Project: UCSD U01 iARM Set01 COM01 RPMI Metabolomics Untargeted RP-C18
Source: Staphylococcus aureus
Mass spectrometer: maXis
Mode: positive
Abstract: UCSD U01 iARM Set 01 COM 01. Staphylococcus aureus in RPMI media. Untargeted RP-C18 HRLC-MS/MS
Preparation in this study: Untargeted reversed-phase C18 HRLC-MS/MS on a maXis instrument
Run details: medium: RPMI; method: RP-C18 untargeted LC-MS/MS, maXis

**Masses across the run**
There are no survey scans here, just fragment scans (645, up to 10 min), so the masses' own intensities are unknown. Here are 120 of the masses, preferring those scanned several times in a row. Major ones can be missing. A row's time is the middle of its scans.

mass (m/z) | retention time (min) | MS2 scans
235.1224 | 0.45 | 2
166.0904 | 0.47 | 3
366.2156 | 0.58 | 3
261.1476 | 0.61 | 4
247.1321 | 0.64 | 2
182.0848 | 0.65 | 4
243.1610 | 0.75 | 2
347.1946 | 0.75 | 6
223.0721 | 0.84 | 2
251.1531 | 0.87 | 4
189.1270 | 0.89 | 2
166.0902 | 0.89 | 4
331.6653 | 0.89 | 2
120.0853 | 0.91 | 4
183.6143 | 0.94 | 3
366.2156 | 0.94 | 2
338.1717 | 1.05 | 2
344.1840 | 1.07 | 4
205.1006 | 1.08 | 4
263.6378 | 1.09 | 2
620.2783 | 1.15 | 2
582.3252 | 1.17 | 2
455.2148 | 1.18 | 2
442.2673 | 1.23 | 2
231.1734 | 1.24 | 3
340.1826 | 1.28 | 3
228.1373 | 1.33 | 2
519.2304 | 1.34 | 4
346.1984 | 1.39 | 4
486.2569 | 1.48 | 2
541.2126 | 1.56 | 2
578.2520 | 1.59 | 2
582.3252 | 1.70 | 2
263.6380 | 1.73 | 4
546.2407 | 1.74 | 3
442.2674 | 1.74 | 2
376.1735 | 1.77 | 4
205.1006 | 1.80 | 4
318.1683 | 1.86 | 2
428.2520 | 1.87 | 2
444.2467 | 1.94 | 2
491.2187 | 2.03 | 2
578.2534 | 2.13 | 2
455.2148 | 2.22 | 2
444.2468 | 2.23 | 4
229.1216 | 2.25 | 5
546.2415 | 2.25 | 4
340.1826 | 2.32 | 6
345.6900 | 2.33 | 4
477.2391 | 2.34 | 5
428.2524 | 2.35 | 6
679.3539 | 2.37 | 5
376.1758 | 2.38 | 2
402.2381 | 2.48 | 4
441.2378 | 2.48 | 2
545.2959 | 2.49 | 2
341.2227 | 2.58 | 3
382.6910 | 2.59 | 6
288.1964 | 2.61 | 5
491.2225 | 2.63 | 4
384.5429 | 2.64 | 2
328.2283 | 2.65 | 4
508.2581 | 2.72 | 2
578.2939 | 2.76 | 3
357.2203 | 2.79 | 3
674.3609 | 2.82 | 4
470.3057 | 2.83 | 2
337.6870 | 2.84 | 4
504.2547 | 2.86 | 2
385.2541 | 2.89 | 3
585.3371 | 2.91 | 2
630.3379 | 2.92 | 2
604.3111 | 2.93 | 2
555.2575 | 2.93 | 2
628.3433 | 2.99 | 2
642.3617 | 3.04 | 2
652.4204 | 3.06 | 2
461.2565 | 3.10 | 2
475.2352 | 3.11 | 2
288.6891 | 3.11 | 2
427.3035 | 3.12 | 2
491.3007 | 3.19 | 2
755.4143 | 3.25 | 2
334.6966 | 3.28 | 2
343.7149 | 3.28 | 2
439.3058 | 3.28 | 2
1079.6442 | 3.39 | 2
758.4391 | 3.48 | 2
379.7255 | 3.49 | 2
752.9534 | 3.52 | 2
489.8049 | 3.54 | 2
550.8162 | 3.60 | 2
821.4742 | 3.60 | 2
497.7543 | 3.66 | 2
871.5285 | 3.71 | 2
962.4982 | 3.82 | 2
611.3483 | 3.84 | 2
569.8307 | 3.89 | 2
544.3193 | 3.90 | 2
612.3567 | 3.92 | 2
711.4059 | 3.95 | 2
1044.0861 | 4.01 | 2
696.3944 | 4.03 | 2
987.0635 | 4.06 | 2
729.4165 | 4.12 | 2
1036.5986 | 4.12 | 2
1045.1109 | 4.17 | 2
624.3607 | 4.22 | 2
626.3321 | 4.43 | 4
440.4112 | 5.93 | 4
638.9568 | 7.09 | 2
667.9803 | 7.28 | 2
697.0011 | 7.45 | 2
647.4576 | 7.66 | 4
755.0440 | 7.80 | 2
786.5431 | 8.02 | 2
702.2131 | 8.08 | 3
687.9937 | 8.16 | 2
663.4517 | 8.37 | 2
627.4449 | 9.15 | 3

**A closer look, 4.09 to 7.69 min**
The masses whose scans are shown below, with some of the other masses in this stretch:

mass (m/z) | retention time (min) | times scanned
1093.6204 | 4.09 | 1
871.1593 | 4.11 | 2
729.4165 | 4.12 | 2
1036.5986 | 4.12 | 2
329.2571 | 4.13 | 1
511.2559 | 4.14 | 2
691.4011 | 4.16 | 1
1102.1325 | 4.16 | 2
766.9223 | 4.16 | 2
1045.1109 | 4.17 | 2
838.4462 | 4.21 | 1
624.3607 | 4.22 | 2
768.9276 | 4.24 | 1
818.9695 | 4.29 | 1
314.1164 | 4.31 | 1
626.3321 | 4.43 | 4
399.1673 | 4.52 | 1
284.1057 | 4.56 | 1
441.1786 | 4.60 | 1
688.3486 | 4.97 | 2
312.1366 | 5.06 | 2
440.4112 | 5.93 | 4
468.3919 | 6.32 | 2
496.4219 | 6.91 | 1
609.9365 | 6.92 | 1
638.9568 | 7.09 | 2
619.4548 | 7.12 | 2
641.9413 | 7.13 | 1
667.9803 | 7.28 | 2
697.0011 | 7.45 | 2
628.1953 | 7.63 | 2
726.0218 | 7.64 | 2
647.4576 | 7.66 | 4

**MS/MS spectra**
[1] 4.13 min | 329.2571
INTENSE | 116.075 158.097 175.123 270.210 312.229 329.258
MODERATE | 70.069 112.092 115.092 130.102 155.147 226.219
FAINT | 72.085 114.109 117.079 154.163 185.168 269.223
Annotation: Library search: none. No confident formula. Precursor loses NH3 to 312.229.

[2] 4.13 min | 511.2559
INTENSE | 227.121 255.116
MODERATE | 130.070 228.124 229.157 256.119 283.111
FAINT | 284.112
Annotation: Likely formula C27H34N4O6 ([M+H]+, ion C27H35N4O6+).

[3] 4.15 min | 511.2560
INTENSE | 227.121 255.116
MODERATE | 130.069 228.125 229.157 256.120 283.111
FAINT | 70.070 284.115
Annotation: Likely formula C27H34N4O6 ([M+H]+, ion C27H35N4O6+).

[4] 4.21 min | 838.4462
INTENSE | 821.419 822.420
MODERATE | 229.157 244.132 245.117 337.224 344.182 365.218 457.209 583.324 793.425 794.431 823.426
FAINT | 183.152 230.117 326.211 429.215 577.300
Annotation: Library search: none. No confident formula. Precursor loses NH3 to 821.419, CH3NO to 793.425.

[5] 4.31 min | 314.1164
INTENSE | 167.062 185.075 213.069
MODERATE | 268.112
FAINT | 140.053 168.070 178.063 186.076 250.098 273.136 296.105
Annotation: Ion formula probably C16H16N3O4+. A better scan would help confirm this. Some main peaks are unassigned, so the spectrum may be mixed.

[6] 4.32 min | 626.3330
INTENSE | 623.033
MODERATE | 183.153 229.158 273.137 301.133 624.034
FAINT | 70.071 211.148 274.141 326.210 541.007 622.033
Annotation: Likely formula C31H43N7O7 ([M+H]+, ion C31H44N7O7+). Some main peaks are unassigned, so the spectrum may be mixed.

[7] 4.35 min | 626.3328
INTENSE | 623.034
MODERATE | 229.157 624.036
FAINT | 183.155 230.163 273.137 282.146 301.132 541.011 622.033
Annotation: Likely formula C31H43N7O7 ([M+H]+, ion C31H44N7O7+). Some main peaks are unassigned, so the spectrum may be mixed.

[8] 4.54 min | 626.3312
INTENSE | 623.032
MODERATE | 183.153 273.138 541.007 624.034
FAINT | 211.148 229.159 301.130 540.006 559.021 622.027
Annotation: Likely formula C31H43N7O7 ([M+H]+, ion C31H44N7O7+). Some main peaks are unassigned, so the spectrum may be mixed.

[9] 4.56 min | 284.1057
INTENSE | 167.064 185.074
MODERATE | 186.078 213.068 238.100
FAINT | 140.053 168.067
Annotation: Ion formula probably C15H14N3O3+. A better scan would help confirm this. Some main peaks are unassigned, so the spectrum may be mixed.

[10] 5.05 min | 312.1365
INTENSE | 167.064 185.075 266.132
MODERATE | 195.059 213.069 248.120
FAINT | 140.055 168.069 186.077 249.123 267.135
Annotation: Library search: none. Ranked ion formulas (unconfirmed): C14H22N3O3S+, score 0.17. Precursor loses CH2O2 to 266.132, CH2O2 + H2O to 248.120.

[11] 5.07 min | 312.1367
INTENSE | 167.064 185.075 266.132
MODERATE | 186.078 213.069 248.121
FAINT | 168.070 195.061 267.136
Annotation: Ion formula probably C17H18N3O3+. This spectrum alone may not be enough to confirm it. Some main peaks are unassigned, so the spectrum may be mixed.

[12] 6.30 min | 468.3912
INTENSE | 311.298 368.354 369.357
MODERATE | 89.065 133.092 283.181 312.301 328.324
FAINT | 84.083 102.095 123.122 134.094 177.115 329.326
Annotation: Composition C24H54NO7+; not identified further. A better scan would help confirm this.

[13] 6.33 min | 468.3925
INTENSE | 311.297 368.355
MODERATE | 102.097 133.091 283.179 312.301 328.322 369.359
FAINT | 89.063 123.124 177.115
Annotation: Ion formula probably C24H54NO7+. A better scan would help confirm this.

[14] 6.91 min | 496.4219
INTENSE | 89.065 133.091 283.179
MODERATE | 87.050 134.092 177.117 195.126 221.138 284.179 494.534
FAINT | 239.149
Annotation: Composition C26H58NO7+; not identified further. A better scan would help confirm this. Some main peaks are unassigned, so the spectrum may be mixed.

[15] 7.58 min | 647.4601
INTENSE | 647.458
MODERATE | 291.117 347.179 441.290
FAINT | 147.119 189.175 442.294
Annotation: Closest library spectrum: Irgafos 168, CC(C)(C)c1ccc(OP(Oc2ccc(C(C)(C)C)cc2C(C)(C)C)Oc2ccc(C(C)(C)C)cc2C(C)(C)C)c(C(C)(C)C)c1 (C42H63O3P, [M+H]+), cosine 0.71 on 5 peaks; too weak to name it. No confident formula.

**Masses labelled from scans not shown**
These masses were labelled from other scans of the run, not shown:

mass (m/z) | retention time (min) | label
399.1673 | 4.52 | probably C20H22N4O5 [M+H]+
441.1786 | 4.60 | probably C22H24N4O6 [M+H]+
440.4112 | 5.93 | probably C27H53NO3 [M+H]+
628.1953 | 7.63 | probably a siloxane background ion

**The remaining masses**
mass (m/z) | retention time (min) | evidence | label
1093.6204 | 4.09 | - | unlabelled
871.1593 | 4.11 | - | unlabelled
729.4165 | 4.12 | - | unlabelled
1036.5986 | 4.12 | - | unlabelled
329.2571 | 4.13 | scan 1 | unlabelled
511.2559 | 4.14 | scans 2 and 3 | probably C27H34N4O6 [M+H]+
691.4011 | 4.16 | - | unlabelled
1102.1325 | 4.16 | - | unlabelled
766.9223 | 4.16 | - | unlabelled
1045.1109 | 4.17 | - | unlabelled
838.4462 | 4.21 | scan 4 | unlabelled
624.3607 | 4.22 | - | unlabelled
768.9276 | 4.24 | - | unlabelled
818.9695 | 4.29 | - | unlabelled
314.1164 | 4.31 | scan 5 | tentatively C16H16N3O4+ (the spectrum may be mixed)
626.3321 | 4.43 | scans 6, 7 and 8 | probably C31H43N7O7 [M+H]+ (the spectrum may be mixed)
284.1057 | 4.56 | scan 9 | tentatively C15H14N3O3+ (the spectrum may be mixed)
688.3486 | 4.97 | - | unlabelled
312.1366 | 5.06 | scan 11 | tentatively C17H18N3O3+ (the spectrum may be mixed)
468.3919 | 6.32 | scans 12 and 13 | probably C24H54NO7+
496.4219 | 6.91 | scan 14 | probably C26H58NO7+ (the spectrum may be mixed)
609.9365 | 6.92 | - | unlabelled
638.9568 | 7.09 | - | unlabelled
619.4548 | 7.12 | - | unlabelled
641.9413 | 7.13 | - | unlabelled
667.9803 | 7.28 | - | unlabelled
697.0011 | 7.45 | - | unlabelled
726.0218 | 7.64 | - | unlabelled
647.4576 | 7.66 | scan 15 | unlabelled